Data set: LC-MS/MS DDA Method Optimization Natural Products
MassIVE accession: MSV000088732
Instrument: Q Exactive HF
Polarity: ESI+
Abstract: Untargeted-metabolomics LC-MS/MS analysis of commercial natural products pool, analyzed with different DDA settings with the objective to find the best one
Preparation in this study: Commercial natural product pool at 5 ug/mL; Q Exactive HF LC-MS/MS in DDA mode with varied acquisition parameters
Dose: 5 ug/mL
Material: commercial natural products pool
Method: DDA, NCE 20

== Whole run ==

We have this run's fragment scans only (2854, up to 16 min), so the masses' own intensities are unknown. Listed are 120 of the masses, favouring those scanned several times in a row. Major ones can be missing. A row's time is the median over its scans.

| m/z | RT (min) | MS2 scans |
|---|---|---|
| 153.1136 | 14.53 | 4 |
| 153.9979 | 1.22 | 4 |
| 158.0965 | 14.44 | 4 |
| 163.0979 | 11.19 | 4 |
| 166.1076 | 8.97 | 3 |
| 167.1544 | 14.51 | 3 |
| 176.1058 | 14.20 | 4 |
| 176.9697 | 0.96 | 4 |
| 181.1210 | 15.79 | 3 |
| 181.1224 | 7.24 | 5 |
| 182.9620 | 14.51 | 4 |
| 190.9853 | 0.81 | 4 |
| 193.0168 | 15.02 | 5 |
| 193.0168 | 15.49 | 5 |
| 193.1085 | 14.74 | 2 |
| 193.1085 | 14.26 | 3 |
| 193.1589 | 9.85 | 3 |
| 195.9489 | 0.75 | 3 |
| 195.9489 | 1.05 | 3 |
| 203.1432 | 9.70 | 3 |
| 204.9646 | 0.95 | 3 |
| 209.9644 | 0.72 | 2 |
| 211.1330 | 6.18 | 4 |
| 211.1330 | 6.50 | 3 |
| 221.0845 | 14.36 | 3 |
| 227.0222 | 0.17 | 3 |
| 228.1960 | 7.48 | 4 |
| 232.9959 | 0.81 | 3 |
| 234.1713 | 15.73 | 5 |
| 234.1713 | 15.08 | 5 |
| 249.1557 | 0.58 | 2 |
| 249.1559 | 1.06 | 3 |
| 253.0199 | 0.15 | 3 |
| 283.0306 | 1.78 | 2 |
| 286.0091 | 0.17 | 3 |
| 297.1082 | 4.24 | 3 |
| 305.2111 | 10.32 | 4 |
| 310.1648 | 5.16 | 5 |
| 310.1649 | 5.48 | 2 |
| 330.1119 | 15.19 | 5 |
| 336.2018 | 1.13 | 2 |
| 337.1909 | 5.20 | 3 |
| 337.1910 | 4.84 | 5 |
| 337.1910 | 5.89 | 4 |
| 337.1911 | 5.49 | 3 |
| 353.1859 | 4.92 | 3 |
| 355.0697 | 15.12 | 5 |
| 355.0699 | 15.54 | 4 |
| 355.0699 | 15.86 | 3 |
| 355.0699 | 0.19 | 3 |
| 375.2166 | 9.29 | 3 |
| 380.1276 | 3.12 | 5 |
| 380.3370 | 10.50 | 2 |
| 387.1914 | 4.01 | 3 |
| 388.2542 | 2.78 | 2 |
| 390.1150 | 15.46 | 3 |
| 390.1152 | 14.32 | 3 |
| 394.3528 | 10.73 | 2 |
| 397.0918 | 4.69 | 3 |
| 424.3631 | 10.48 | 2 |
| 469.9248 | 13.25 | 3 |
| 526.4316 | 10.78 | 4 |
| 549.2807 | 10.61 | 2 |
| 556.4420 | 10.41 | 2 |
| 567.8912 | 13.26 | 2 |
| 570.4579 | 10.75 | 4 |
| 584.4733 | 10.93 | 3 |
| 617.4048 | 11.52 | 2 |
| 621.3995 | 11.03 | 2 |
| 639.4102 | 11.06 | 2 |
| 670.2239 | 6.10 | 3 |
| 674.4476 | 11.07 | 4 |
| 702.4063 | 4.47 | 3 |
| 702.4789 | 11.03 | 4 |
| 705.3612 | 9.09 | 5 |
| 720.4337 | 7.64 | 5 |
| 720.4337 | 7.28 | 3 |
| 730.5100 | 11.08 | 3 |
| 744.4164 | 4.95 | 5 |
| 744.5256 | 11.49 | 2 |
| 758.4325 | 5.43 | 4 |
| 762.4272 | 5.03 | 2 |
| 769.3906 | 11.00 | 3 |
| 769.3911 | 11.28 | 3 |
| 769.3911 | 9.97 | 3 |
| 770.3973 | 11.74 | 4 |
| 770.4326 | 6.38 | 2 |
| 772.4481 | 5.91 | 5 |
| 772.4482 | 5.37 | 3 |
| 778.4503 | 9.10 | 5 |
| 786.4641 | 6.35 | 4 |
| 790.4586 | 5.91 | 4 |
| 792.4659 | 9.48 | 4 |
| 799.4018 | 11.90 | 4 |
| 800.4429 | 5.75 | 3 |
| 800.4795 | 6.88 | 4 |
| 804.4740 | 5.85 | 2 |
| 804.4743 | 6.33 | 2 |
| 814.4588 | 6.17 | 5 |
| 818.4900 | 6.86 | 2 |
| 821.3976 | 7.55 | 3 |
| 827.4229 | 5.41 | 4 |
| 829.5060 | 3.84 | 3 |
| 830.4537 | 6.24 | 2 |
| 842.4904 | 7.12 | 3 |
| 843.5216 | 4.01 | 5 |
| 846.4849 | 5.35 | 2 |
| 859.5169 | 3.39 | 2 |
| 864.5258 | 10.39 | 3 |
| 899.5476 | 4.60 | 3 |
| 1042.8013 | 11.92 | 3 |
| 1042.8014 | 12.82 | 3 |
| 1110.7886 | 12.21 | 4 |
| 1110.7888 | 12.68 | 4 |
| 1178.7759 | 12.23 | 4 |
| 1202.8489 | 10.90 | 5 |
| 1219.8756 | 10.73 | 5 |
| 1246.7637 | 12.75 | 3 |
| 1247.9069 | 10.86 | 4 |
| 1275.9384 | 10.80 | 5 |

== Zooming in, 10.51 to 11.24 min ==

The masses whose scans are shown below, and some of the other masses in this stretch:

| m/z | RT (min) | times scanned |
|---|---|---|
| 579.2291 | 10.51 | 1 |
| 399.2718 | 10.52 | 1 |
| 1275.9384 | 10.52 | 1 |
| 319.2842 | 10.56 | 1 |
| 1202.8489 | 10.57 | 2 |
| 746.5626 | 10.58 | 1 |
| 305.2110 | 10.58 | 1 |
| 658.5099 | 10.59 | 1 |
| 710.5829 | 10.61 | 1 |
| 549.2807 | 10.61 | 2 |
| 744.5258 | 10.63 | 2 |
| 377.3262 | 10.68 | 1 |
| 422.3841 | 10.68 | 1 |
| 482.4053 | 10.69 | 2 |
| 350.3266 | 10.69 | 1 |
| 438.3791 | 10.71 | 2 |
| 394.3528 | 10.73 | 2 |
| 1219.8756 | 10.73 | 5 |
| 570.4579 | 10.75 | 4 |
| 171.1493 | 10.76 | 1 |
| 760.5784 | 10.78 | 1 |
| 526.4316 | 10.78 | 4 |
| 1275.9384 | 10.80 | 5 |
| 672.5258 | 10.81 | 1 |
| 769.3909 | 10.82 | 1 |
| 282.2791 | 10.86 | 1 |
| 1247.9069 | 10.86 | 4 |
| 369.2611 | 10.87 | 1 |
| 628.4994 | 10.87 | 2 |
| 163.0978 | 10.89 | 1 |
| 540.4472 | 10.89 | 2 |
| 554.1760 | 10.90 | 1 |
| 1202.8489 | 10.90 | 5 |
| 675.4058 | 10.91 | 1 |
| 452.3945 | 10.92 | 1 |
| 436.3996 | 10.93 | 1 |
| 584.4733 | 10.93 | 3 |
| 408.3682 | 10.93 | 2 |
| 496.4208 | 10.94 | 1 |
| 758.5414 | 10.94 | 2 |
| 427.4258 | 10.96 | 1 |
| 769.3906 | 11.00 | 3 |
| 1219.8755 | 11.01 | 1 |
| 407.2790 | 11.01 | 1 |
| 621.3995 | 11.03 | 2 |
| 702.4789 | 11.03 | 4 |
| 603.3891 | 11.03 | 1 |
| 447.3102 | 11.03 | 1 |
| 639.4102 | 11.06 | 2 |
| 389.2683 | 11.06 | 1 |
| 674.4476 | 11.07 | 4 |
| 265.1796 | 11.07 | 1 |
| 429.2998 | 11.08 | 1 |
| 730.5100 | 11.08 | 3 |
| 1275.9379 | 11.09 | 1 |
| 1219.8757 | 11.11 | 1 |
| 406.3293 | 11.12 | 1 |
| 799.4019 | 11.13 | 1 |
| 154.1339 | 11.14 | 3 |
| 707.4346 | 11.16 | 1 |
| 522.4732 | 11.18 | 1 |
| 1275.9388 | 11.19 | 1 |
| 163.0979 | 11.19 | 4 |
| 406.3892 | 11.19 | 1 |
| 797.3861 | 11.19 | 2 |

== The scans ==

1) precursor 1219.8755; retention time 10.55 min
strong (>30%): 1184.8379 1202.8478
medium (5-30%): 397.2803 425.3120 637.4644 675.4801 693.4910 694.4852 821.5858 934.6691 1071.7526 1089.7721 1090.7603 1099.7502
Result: Ion C62H115N12O12+, likely [M+NH4]+ of C62H111N11O12; structure open.
Ranked candidates for C62H111N11O12 [M+NH4]+:
- CC=CCC(C)C(O)C1C(=O)NC(CC)C(=O)N(C)CC(=O)N(C)C(CC(C)C)C(=O)NC(C(C)C)C(=O)N(C)C(CC(C)C)C(=O)NC(C)C(=O)N(C)CC(=O)N(C)C(CC(C)C)C(=O)N(C)C(CC(C)C)C(=O)N(C)C(C(C)C)C(=O)N1C (0.06)
- CC=CCC(C)C(O)C1C(=O)NC(CC)C(=O)NCC(=O)N(C)C(C(C)CCC)C(=O)NC(C(C)C)C(=O)N(C)C(CC(C)C)C(=O)NC(C)C(=O)NC(C)C(=O)N(C)C(CC(C)C)C(=O)N(C)C(CC(C)C)C(=O)N(C)C(C(C)C)C(=O)N1C (0.04)
- CC=CCC(C)C(O)C1C(=O)NC(CC)C(=O)N(C)CC(=O)N(C)C(C(C)C)C(=O)NC(CC(C)C)C(=O)N(C)C(CC(C)C)C(=O)NC(C)C(=O)NC(C)C(=O)N(C)C(CC(C)C)C(=O)N(C)C(CC(C)C)C(=O)N(C)C(C(C)C)C(=O)N1C (0.03)
- Isocyclosporin A, CC=CCC(C)C1OC(=O)C(C(C)C)N(C)C(=O)C(CC(C)C)N(C)C(=O)C(CC(C)C)N(C)C(=O)C(C)NC(=O)C(C)NC(=O)C(CC(C)C)N(C)C(=O)C(C(C)C)NC(=O)C(CC(C)C)N(C)C(=O)CN(C)C(=O)C(CC)NC(=O)C1NC (0.03)
- not listed (0.84)
Assigned peaks:
- 1090.7603 C55H100N11O11+ (C7H15NO lost)
- 1184.8379 C62H110N11O11+ (H2O + NH3 lost)
- 1202.8478 C62H112N11O12+ (NH3 lost)

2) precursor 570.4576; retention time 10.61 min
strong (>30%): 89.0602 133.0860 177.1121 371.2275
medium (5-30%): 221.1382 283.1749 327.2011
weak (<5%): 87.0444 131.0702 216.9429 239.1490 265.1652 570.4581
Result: Ion C29H64NO9+, likely [M+NH4]+ of C29H60O9; structure open. Class: Organooxygen compounds.
Ranked candidates for C29H60O9 [M+NH4]+:
- CCCCCCCCCCCC(C)OCCOCCOCCOCCOCCOCCOCCOCCO (0.26)
- CCCCCCCCCCCCCOCCOCCOCCOCCOCCOCCOCCOCCO (0.14)
- CCCCCCCCCCC(CC)OCCOCCOCCOCCOCCOCCOCCOCCO (in silico) (0.04)
- CCCCCCC(CCCCCC)OCCOCCOCCOCCOCCOCCOCCOCCO (in silico) (0.03)
- not listed (0.53)
Assigned peaks:
- 89.0602 C4H9O2+
- 133.0860 C6H13O3+
- 177.1121 C8H17O4+
- 221.1382 C10H21O5+
- 283.1749 C12H27O7+
- 327.2011 C14H31O8+
- 371.2275 C16H35O9+ (C13H29N lost)
- 570.4581 precursor

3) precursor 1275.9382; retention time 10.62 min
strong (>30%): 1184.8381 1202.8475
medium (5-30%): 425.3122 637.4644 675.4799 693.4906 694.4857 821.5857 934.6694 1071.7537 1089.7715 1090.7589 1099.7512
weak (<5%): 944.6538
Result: [M+NH4]+ of C66H119N11O12; a weak lead is CC=CCC(C)C(O)C1C(=O)NC(CC)C(=O)N(C)CC(=O)N(C)C(CCCC)C(=O)NC(CC(C)C)C(=O)N(C)C(CC(C)C)C(=O)NC(CC(C)C)C(=O)NC(C)C(=O)N(C)C(CC(C)C)C(=O)N(C)C(CC(C)C)C(=O)N(C)C(C(C)C)C(=O)N1C or something close to it.
Assigned peaks:
- 934.6694 C48H88N9O9+
- 944.6538 C49H86N9O9+
- 1090.7589 C55H100N11O11+ (C11H23NO lost)
- 1184.8381 C64H112N8O12+•
- 1202.8475 C62H112N11O12+ (C4H11N lost)

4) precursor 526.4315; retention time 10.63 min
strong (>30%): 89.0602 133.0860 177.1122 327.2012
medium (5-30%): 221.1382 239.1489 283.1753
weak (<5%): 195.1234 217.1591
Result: Ion C27H60NO8+, likely [M+NH4]+ of C27H56O8; structure open.
Ranked candidates for C27H56O8 [M+NH4]+:
- CCCCCCCCCCCCCOCCOCCOCCOCCOCCOCCOCCO (0.19)
- CCCCCCCCCCCC(C)OCCOCCOCCOCCOCCOCCOCCO (in silico) (0.10)
- not listed (0.71)
Assigned peaks:
- 239.1489 C10H23O6+
- 283.1753 C12H27O7+
- 327.2012 C14H31O8+ (C13H29N lost)

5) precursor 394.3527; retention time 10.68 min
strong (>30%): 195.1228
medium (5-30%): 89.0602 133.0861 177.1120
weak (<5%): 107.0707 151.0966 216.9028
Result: Ion C21H48NO5+, likely [M+NH4]+ of C21H44O5; structure open.
Ranked candidates for C21H44O5 [M+NH4]+:
- 2-[2-[2-(2-tridecoxyethoxy)ethoxy]ethoxy]ethanol, CCCCCCCCCCCCCOCCOCCOCCOCCO (0.13)
- 2-[2-[2-(2-tridecan-7-yloxyethoxy)ethoxy]ethoxy]ethanol, CCCCCCC(CCCCCC)OCCOCCOCCOCCO (0.06)
- CCCCCCCCCCCC(C)OCCOCCOCCOCCO (in silico) (0.04)
- not listed (0.77)
Assigned peaks:
- 107.0707 C4H11O3+
- 195.1228 C8H19O5+ (C13H29N lost)

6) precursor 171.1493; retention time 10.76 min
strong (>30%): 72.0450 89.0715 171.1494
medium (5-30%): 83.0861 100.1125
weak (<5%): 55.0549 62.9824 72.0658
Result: Ion formula C9H19N2O+; adduct and structure open. Possibly formed in the source.
Assigned peaks:
- 55.0549 C4H7+ (C5H12N2O lost)
- 72.0450 C3H6NO+ (C6H13N lost)
- 83.0861 C6H11+ (C3H8N2O lost)
- 89.0715 C3H9N2O+ (C6H10 lost)
- 100.1125 C6H14N+ (C3H5NO lost)
- 171.1494 precursor

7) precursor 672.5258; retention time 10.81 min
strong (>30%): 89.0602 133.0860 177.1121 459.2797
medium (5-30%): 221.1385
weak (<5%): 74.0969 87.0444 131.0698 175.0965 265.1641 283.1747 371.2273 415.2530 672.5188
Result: Ion C34H74NO11+, likely [M+NH4]+ of C34H70O11; structure open.
Ranked candidates for C34H70O11 [M+NH4]+:
- CCCCCCCCCCCCCCOCCOCCOCCOCCOCCOCCOCCOCCOCCOCCO (0.28)
- CCCCCCCCCCCCC(C)OCCOCCOCCOCCOCCOCCOCCOCCOCCOCCO (in silico) (0.05)
- not listed (0.67)
Assigned peaks:
- 87.0444 C4H7O2+
- 89.0602 C4H9O2+
- 133.0860 C6H13O3+
- 175.0965 C8H15O4+
- 177.1121 C8H17O4+
- 221.1385 C10H21O5+
- 415.2530 C18H39O10+
- 459.2797 C20H43O11+
- 672.5188 precursor

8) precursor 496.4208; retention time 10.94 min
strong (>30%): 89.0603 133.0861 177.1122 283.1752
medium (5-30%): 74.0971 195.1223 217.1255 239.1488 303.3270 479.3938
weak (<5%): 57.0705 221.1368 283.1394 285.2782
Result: Ion formula C26H58NO7+; adduct and structure open.
Assigned peaks:
- 195.1223 C8H19O5+
- 239.1488 C10H23O6+
- 283.1752 C12H27O7+
- 479.3938 C26H55O7+ (NH3 lost)

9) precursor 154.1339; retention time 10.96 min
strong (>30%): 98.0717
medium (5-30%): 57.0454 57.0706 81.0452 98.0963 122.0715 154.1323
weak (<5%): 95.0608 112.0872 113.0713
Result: Ion C8H16N3+, likely [M+H]+ of C8H15N3; structure open.
Assigned peaks:
- 57.0454 C2H5N2+ (C6H11N lost)
- 57.0706 C4H9+ (C4H7N3 lost)
- 81.0452 C4H5N2+ (C4H11N lost)
- 98.0717 C4H8N3+ (C4H8 lost)
- 98.0963 C6H12N+ (C2H4N2 lost)
- 154.1323 precursor

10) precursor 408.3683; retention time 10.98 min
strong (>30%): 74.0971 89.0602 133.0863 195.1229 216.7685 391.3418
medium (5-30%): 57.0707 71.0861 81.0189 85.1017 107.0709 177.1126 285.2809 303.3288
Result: Ion formula C22H50NO5+; adduct and structure open. Class: Organooxygen compounds.
Assigned peaks:
- 57.0707 C4H9+
- 71.0861 C5H11+
- 85.1017 C6H13+
- 107.0709 C4H11O3+
- 195.1229 C8H19O5+
- 391.3418 C22H47O5+ (NH3 lost)

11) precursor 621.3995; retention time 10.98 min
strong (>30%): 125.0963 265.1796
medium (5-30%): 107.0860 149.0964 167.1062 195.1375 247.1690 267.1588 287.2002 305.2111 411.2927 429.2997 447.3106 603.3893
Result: Ion formula C35H57O9+; adduct and structure open.
Assigned peaks:
- 107.0860 C8H11+
- 125.0963 C8H13O+
- 149.0964 C10H13O+
- 167.1062 C10H15O2+
- 195.1375 C12H19O2+
- 247.1690 C16H23O2+
- 265.1796 C16H25O3+
- 267.1588 C15H23O4+
- 287.2002 C19H27O2+
- 305.2111 C19H29O3+
- 429.2997 C27H41O4+ (C8H16O5 lost)
- 447.3106 C27H43O5+ (C8H14O4 lost)
- 603.3893 C35H55O8+ (H2O lost)

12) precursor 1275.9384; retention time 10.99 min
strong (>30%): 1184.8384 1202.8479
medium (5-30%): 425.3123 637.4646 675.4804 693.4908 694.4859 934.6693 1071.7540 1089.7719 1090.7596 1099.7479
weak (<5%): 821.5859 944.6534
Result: [M+NH4]+ of C66H119N11O12; a weak lead is CC=CCC(C)C(O)C1C(=O)NC(CC)C(=O)N(C)CC(=O)N(C)C(CCCC)C(=O)NC(CC(C)C)C(=O)N(C)C(CC(C)C)C(=O)NC(CC(C)C)C(=O)NC(C)C(=O)N(C)C(CC(C)C)C(=O)N(C)C(CC(C)C)C(=O)N(C)C(C(C)C)C(=O)N1C or something close to it.
Assigned peaks:
- 1071.7540 C56H99N10O10+
- 1090.7596 C55H100N11O11+ (C11H23NO lost)
- 1184.8384 C64H112N8O12+•
- 1202.8479 C62H112N11O12+ (C4H11N lost)

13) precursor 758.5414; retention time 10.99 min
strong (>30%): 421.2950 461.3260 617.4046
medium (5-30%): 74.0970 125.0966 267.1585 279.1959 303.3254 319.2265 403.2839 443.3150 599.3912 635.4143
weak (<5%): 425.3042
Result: Tentative composition C41H76NO11+. A better scan would help confirm this. Much of the strong signal is not assigned to this ion.

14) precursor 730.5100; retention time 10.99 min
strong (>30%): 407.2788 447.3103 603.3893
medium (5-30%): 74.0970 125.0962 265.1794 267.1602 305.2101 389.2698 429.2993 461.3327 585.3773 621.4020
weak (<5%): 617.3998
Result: Ion formula C39H72NO11+; adduct and structure open. A better scan would help confirm this. Much of the strong signal is not assigned to this ion.

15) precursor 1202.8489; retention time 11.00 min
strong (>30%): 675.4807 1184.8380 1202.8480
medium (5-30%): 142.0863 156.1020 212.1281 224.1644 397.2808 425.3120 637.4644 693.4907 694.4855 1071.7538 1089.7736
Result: Ion formula C62H112N11O12+; adduct and structure open.
Assigned peaks:
- 142.0863 C7H12NO2+
- 156.1020 C8H14NO2+
- 212.1281 C11H18NO3+
- 224.1644 C13H22NO2+
- 1071.7538 C56H99N10O10+ (C6H13NO2 lost)
- 1184.8380 C62H110N11O11+ (H2O lost)
- 1202.8480 precursor

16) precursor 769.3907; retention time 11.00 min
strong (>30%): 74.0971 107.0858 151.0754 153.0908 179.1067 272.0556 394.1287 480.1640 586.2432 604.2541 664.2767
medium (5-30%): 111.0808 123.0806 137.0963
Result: Ion C41H57N2O12+, likely [M+H]+ of C41H56N2O12; structure open. A better scan would help confirm this.
Ranked candidates for C41H56N2O12 [M+H]+:
- CCN(CC)C(=O)COc1cc2c(O)c3c(O)c(C)c4c(c13)C(=O)C(C)(OC=CC(OC)C(C)C(O)C(C)C(O)C(C)C(O)C(C)C=CC=C(C)C(=O)N2)O4 (0.21)
- CCCNCc1c2c(O)c3c(O)c(C)c4c(c3c1O)C(=O)C(C)(OC=CC(OC)C(C)C(OC(C)=O)C(C)C(O)C(C)C(O)C(C)C=CC=C(C)C(=O)N2)O4 (0.05)
- not listed (0.74)
Assigned peaks:
- 74.0971 C4H12N+
- 107.0858 C8H11+
- 111.0808 C7H11O+
- 123.0806 C8H11O+
- 137.0963 C9H13O+
- 151.0754 C9H11O2+
- 153.0908 C9H13O2+
- 179.1067 C11H15O2+
- 272.0556 C14H10NO5+
- 394.1287 C22H20NO6+
- 480.1640 C23H28O11+•

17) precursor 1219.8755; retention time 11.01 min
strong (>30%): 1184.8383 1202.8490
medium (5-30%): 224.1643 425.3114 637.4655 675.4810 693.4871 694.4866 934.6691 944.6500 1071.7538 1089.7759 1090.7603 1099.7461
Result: Ion C62H115N12O12+, likely [M+NH4]+ of C62H111N11O12; structure open.
Ranked candidates for C62H111N11O12 [M+NH4]+:
- CC=CCC(C)C(O)C1C(=O)NC(CC)C(=O)N(C)CC(=O)N(C)C(CC(C)C)C(=O)NC(C(C)C)C(=O)N(C)C(CC(C)C)C(=O)NC(C)C(=O)N(C)CC(=O)N(C)C(CC(C)C)C(=O)N(C)C(CC(C)C)C(=O)N(C)C(C(C)C)C(=O)N1C (0.06)
- CC=CCC(C)C(O)C1C(=O)NC(CC)C(=O)NCC(=O)N(C)C(C(C)CCC)C(=O)NC(C(C)C)C(=O)N(C)C(CC(C)C)C(=O)NC(C)C(=O)NC(C)C(=O)N(C)C(CC(C)C)C(=O)N(C)C(CC(C)C)C(=O)N(C)C(C(C)C)C(=O)N1C (0.04)
- CC=CCC(C)C(O)C1C(=O)NC(CC)C(=O)N(C)CC(=O)N(C)C(C(C)C)C(=O)NC(CC(C)C)C(=O)N(C)C(CC(C)C)C(=O)NC(C)C(=O)NC(C)C(=O)N(C)C(CC(C)C)C(=O)N(C)C(CC(C)C)C(=O)N(C)C(C(C)C)C(=O)N1C (0.03)
- Isocyclosporin A, CC=CCC(C)C1OC(=O)C(C(C)C)N(C)C(=O)C(CC(C)C)N(C)C(=O)C(CC(C)C)N(C)C(=O)C(C)NC(=O)C(C)NC(=O)C(CC(C)C)N(C)C(=O)C(C(C)C)NC(=O)C(CC(C)C)N(C)C(=O)CN(C)C(=O)C(CC)NC(=O)C1NC (0.03)
- not listed (0.84)
Assigned peaks:
- 224.1643 C13H22NO2+
- 944.6500 C44H86N11O11+
- 1089.7759 C55H101N12O10+ (C7H14O2 lost)
- 1090.7603 C55H100N11O11+ (C7H15NO lost)
- 1184.8383 C62H110N11O11+ (H2O + NH3 lost)
- 1202.8490 C62H112N11O12+ (NH3 lost)

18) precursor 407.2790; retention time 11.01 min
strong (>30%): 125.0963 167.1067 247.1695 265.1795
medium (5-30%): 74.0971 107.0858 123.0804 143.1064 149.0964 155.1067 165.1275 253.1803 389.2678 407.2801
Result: Ion formula C24H39O5+; adduct and structure open. Possibly formed in the source.
Assigned peaks:
- 107.0858 C8H11+
- 123.0804 C8H11O+
- 125.0963 C8H13O+
- 143.1064 C8H15O2+
- 149.0964 C10H13O+
- 155.1067 C9H15O2+
- 165.1275 C11H17O+
- 167.1067 C10H15O2+
- 247.1695 C16H23O2+ (C8H16O3 lost)
- 253.1803 C15H25O3+ (C9H14O2 lost)
- 265.1795 C16H25O3+ (C8H14O2 lost)
- 389.2678 C24H37O4+ (H2O lost)
- 407.2801 precursor

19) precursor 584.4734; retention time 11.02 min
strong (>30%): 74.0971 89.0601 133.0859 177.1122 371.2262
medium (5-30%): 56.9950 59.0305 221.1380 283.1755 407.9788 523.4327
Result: Ion formula C30H66NO9+; adduct and structure open.
Assigned peaks:
- 89.0601 C4H9O2+
- 133.0859 C6H13O3+
- 177.1122 C8H17O4+
- 221.1380 C10H21O5+
- 283.1755 C12H27O7+

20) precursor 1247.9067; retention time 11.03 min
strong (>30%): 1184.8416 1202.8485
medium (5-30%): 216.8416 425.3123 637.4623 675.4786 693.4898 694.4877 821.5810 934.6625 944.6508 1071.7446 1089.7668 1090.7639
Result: [M+NH4]+ of C64H115N11O12; a weak lead is CC=CCC(C)C(O)C1C(=O)NC(CC)C(=O)N(C)CC(=O)N(C)C(CC(C)C)C(=O)NC(C(C)C)C(=O)N(C)C(CC(C)C)C(=O)N(CC)C(C)C(=O)NC(C)C(=O)N(C)C(CC(C)C)C(=O)N(C)C(CC(C)C)C(=O)N(C)C(C(C)C)C(=O)N1C or something close to it.
Assigned peaks:
- 944.6508 C44H86N11O11+
- 1071.7446 C57H99N8O11+ (C7H20N4O lost)
- 1184.8416 C62H110N11O11+
- 1202.8485 C62H112N11O12+ (C2H7N lost)

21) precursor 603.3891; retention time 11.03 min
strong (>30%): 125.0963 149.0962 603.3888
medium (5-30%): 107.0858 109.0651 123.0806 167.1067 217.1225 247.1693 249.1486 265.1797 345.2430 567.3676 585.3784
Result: Ion formula C35H55O8+; adduct and structure open.
Assigned peaks:
- 107.0858 C8H11+
- 109.0651 C7H9O+
- 123.0806 C8H11O+
- 125.0963 C8H13O+
- 149.0962 C10H13O+
- 167.1067 C10H15O2+
- 217.1225 C14H17O2+
- 247.1693 C16H23O2+
- 249.1486 C15H21O3+
- 265.1797 C16H25O3+
- 345.2430 C22H33O3+
- 567.3676 C35H51O6+ (2 H2O lost)
- 585.3784 C35H53O7+ (H2O lost)
- 603.3888 precursor

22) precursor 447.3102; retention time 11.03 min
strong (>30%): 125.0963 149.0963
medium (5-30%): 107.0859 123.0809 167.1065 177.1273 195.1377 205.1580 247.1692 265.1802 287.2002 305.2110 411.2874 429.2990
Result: Tentative composition C27H43O5+. Possibly formed in the source.
Assigned peaks:
- 107.0859 C8H11+
- 123.0809 C8H11O+
- 125.0963 C8H13O+
- 149.0963 C10H13O+
- 167.1065 C10H15O2+
- 177.1273 C12H17O+
- 195.1377 C12H19O2+
- 205.1580 C14H21O+
- 247.1692 C16H23O2+
- 265.1802 C16H25O3+ (C11H18O2 lost)
- 287.2002 C19H27O2+ (C8H16O3 lost)
- 305.2110 C19H29O3+ (C8H14O2 lost)
- 429.2990 C27H41O4+ (H2O lost)

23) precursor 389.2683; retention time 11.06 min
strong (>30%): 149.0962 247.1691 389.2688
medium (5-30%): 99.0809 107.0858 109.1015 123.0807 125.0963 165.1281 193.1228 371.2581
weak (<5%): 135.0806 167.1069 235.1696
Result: Tentative composition C24H37O4+.
Assigned peaks:
- 99.0809 C6H11O+
- 107.0858 C8H11+
- 109.1015 C8H13+
- 123.0807 C8H11O+
- 125.0963 C8H13O+
- 135.0806 C9H11O+
- 149.0962 C10H13O+
- 165.1281 C11H17O+
- 167.1069 C10H15O2+
- 193.1228 C12H17O2+ (C12H20O2 lost)
- 235.1696 C15H23O2+ (C9H14O2 lost)
- 247.1691 C16H23O2+ (C8H14O2 lost)
- 371.2581 C24H35O3+ (H2O lost)
- 389.2688 precursor

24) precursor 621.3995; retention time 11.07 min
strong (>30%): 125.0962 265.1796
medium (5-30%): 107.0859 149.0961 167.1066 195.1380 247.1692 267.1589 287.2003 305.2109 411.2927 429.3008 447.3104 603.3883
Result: Ion formula C35H57O9+; adduct and structure open.
Assigned peaks:
- 107.0859 C8H11+
- 125.0962 C8H13O+
- 149.0961 C10H13O+
- 167.1066 C10H15O2+
- 195.1380 C12H19O2+
- 247.1692 C16H23O2+
- 265.1796 C16H25O3+
- 267.1589 C15H23O4+
- 287.2003 C19H27O2+
- 305.2109 C19H29O3+
- 429.3008 C27H41O4+ (C8H16O5 lost)
- 447.3104 C27H43O5+ (C8H14O4 lost)
- 603.3883 C35H55O8+ (H2O lost)

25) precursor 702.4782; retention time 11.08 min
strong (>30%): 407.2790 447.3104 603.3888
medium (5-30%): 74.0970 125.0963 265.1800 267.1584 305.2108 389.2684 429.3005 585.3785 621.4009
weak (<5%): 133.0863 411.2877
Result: Ion C37H68NO11+, likely [M+NH4]+ of C37H64O11; structure open.
Assigned peaks:
- 125.0963 C8H13O+
- 265.1800 C16H25O3+
- 267.1584 C15H23O4+
- 305.2108 C19H29O3+
- 407.2790 C24H39O5+
- 585.3785 C35H53O7+
- 603.3888 C35H55O8+
- 621.4009 C35H57O9+

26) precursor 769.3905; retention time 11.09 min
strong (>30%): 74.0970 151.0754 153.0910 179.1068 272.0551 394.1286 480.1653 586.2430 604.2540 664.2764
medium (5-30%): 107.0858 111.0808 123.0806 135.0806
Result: Ion C41H57N2O12+, likely [M+H]+ of C41H56N2O12; structure open. A better scan would help confirm this.
Ranked candidates for C41H56N2O12 [M+H]+:
- CCN(CC)C(=O)COc1cc2c(O)c3c(O)c(C)c4c(c13)C(=O)C(C)(OC=CC(OC)C(C)C(O)C(C)C(O)C(C)C(O)C(C)C=CC=C(C)C(=O)N2)O4 (0.21)
- CCCNCc1c2c(O)c3c(O)c(C)c4c(c3c1O)C(=O)C(C)(OC=CC(OC)C(C)C(OC(C)=O)C(C)C(O)C(C)C(O)C(C)C=CC=C(C)C(=O)N2)O4 (0.05)
- not listed (0.74)
Assigned peaks:
- 74.0970 C4H12N+
- 107.0858 C8H11+
- 111.0808 C7H11O+
- 123.0806 C8H11O+
- 135.0806 C9H11O+
- 151.0754 C9H11O2+
- 153.0910 C9H13O2+
- 179.1068 C11H15O2+
- 272.0551 C14H10NO5+
- 394.1286 C22H20NO6+
- 480.1653 C26H26NO8+
- 586.2430 C31H38O11+•

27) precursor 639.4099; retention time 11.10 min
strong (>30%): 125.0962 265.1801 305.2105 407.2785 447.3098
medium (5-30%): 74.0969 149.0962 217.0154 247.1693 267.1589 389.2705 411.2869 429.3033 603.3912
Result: Ion C35H59O10+, likely [M+H]+ of C35H58O10; structure open.
Assigned peaks:
- 125.0962 C8H13O+
- 149.0962 C10H13O+
- 247.1693 C16H23O2+
- 265.1801 C16H25O3+
- 267.1589 C15H23O4+
- 305.2105 C19H29O3+
- 407.2785 C24H39O5+
- 447.3098 C27H43O5+ (C8H16O5 lost)
- 603.3912 C35H55O8+ (2 H2O lost)

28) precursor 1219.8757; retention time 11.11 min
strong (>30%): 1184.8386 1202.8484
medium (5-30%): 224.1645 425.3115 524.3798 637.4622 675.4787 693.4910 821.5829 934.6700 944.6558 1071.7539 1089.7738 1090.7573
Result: Ion C62H115N12O12+, likely [M+NH4]+ of C62H111N11O12; structure open.
Ranked candidates for C62H111N11O12 [M+NH4]+:
- CC=CCC(C)C(O)C1C(=O)NC(CC)C(=O)N(C)CC(=O)N(C)C(CC(C)C)C(=O)NC(C(C)C)C(=O)N(C)C(CC(C)C)C(=O)NC(C)C(=O)N(C)CC(=O)N(C)C(CC(C)C)C(=O)N(C)C(CC(C)C)C(=O)N(C)C(C(C)C)C(=O)N1C (0.06)
- CC=CCC(C)C(O)C1C(=O)NC(CC)C(=O)NCC(=O)N(C)C(C(C)CCC)C(=O)NC(C(C)C)C(=O)N(C)C(CC(C)C)C(=O)NC(C)C(=O)NC(C)C(=O)N(C)C(CC(C)C)C(=O)N(C)C(CC(C)C)C(=O)N(C)C(C(C)C)C(=O)N1C (0.04)
- CC=CCC(C)C(O)C1C(=O)NC(CC)C(=O)N(C)CC(=O)N(C)C(C(C)C)C(=O)NC(CC(C)C)C(=O)N(C)C(CC(C)C)C(=O)NC(C)C(=O)NC(C)C(=O)N(C)C(CC(C)C)C(=O)N(C)C(CC(C)C)C(=O)N(C)C(C(C)C)C(=O)N1C (0.03)
- Isocyclosporin A, CC=CCC(C)C1OC(=O)C(C(C)C)N(C)C(=O)C(CC(C)C)N(C)C(=O)C(CC(C)C)N(C)C(=O)C(C)NC(=O)C(C)NC(=O)C(CC(C)C)N(C)C(=O)C(C(C)C)NC(=O)C(CC(C)C)N(C)C(=O)CN(C)C(=O)C(CC)NC(=O)C1NC (0.03)
- not listed (0.84)
Assigned peaks:
- 224.1645 C13H22NO2+
- 934.6700 C48H88N9O9+
- 1071.7539 C56H99N10O10+ (C6H16N2O2 lost)
- 1089.7738 C55H101N12O10+ (C7H14O2 lost)
- 1090.7573 C55H100N11O11+ (C7H15NO lost)
- 1184.8386 C62H110N11O11+ (H2O + NH3 lost)
- 1202.8484 C62H112N11O12+ (NH3 lost)

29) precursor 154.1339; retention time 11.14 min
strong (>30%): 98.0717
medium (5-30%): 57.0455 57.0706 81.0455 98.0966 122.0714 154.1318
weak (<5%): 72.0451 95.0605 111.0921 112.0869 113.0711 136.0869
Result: Ion C8H16N3+, likely [M+H]+ of C8H15N3; structure open.
Assigned peaks:
- 57.0455 C2H5N2+ (C6H11N lost)
- 57.0706 C4H9+ (C4H7N3 lost)
- 81.0455 C4H5N2+ (C4H11N lost)
- 98.0717 C4H8N3+ (C4H8 lost)
- 98.0966 C6H12N+ (C2H4N2 lost)

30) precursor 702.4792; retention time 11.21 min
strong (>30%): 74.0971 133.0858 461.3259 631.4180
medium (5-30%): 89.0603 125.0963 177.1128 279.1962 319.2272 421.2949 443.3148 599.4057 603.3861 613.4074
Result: Ion formula C37H68NO11+; adduct and structure open.
Assigned peaks:
- 125.0963 C8H13O+
- 279.1962 C17H27O3+
- 319.2272 C20H31O3+
- 421.2949 C25H41O5+

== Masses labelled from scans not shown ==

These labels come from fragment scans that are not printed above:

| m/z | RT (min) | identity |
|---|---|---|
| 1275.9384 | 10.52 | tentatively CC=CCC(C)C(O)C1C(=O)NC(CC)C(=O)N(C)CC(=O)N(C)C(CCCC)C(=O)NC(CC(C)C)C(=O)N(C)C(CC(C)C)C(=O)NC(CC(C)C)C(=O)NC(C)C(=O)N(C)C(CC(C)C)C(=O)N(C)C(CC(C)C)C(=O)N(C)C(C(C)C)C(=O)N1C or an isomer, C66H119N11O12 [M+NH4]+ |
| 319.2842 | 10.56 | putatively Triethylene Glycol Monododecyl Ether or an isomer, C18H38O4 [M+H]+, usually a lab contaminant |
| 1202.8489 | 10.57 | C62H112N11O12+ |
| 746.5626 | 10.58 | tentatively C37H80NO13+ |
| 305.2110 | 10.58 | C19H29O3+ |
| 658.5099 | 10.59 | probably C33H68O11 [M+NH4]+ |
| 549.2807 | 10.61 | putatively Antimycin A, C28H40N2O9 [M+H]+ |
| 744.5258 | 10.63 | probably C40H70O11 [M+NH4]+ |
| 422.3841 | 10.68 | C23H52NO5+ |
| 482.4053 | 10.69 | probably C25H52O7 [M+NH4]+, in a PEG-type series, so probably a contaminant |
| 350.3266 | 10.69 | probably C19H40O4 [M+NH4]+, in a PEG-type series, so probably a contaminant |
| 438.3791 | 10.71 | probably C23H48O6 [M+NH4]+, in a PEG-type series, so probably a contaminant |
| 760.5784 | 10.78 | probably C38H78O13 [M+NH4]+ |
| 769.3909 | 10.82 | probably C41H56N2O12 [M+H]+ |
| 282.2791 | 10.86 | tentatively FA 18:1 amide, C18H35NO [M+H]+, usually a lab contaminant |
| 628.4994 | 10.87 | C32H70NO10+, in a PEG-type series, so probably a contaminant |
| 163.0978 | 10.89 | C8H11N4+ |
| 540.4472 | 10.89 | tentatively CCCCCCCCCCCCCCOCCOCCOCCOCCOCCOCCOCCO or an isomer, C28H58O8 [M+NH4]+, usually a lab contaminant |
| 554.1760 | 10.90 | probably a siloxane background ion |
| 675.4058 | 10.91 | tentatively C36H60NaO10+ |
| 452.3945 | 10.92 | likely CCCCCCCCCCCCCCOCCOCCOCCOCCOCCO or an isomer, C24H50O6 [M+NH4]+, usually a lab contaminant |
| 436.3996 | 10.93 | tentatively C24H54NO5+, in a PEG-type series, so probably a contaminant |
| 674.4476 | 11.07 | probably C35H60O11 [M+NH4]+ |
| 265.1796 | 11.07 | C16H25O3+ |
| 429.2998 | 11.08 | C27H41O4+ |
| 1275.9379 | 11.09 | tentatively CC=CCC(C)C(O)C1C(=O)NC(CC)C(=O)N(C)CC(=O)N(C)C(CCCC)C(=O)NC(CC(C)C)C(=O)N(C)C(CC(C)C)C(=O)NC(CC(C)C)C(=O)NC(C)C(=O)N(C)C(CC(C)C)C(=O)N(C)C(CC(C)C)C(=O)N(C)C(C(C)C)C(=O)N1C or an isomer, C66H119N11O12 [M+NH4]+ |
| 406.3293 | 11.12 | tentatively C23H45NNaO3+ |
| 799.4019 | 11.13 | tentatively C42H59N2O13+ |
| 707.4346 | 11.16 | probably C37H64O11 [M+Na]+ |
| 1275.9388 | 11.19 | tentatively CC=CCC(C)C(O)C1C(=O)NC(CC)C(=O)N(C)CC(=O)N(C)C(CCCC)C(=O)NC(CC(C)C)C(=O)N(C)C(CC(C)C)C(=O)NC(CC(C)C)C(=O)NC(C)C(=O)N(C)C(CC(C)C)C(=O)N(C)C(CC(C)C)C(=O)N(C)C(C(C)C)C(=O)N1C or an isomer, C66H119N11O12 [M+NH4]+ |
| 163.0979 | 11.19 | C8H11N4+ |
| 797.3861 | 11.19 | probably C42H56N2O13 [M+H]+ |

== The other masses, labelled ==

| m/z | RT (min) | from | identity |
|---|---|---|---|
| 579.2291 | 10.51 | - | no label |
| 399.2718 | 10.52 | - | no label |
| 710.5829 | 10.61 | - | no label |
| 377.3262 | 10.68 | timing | probably [M+H]+ of the molecule that gives 394.3528 (C21H44O5), in a PEG-type series, so probably a contaminant |
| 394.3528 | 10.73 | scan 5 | probably C21H44O5 [M+NH4]+, in a PEG-type series, so probably a contaminant |
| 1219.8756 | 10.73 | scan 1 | probably C62H111N11O12 [M+NH4]+ |
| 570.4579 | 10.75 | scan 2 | probably C29H60O9 [M+NH4]+, in a PEG-type series, so probably a contaminant |
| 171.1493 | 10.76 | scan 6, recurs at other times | C9H19N2O+ (perhaps background, or a peak's tail) |
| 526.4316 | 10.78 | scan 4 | probably C27H56O8 [M+NH4]+, in a PEG-type series, so probably a contaminant |
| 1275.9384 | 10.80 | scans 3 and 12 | tentatively CC=CCC(C)C(O)C1C(=O)NC(CC)C(=O)N(C)CC(=O)N(C)C(CCCC)C(=O)NC(CC(C)C)C(=O)N(C)C(CC(C)C)C(=O)NC(CC(C)C)C(=O)NC(C)C(=O)N(C)C(CC(C)C)C(=O)N(C)C(CC(C)C)C(=O)N(C)C(C(C)C)C(=O)N1C or an isomer, C66H119N11O12 [M+NH4]+ |
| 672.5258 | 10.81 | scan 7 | probably C34H70O11 [M+NH4]+, in a PEG-type series, so probably a contaminant |
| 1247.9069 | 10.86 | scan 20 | tentatively CC=CCC(C)C(O)C1C(=O)NC(CC)C(=O)N(C)CC(=O)N(C)C(CC(C)C)C(=O)NC(C(C)C)C(=O)N(C)C(CC(C)C)C(=O)N(CC)C(C)C(=O)NC(C)C(=O)N(C)C(CC(C)C)C(=O)N(C)C(CC(C)C)C(=O)N(C)C(C(C)C)C(=O)N1C or an isomer, C64H115N11O12 [M+NH4]+ |
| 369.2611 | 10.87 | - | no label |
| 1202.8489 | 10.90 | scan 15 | C62H112N11O12+ |
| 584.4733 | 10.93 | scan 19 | C30H66NO9+, in a PEG-type series, so probably a contaminant |
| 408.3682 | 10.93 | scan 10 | C22H50NO5+, in a PEG-type series, so probably a contaminant |
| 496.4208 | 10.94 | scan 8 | C26H58NO7+, in a PEG-type series, so probably a contaminant |
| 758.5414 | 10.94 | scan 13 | tentatively C41H76NO11+ (the spectrum may be mixed) |
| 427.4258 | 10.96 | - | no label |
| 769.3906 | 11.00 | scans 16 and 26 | probably C41H56N2O12 [M+H]+ |
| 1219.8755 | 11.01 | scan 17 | probably C62H111N11O12 [M+NH4]+ |
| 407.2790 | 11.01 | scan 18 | C24H39O5+ |
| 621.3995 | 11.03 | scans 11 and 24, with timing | probably [M+H-H2O]+ of the molecule that gives 639.4102 (C35H58O10) |
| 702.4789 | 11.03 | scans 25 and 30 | probably C37H64O11 [M+NH4]+ |
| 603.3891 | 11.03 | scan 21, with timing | probably [M+H-2H2O]+ of the molecule that gives 639.4102 (C35H58O10) |
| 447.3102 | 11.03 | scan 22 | tentatively C27H43O5+ |
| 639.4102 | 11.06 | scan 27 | probably C35H58O10 [M+H]+ |
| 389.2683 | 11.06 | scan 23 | tentatively C24H37O4+ |
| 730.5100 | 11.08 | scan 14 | probably C39H72NO11+ (the spectrum may be mixed) |
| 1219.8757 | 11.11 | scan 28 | probably C62H111N11O12 [M+NH4]+ |
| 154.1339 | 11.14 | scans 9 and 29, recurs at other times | probably C8H15N3 [M+H]+ (perhaps background, or a peak's tail) |
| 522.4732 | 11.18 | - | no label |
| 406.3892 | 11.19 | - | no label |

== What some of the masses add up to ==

- At 10.73 min, 2 masses probably come from one molecule, C21H44O5, in a PEG-type series, so probably a contaminant: 394.3528 [M+NH4]+ and 377.3262 [M+H]+.
- At 11.06 min, 3 masses probably come from one molecule, C35H58O10: 639.4102 [M+H]+, 621.3995 [M+H-H2O]+ and 603.3891 [M+H-2H2O]+.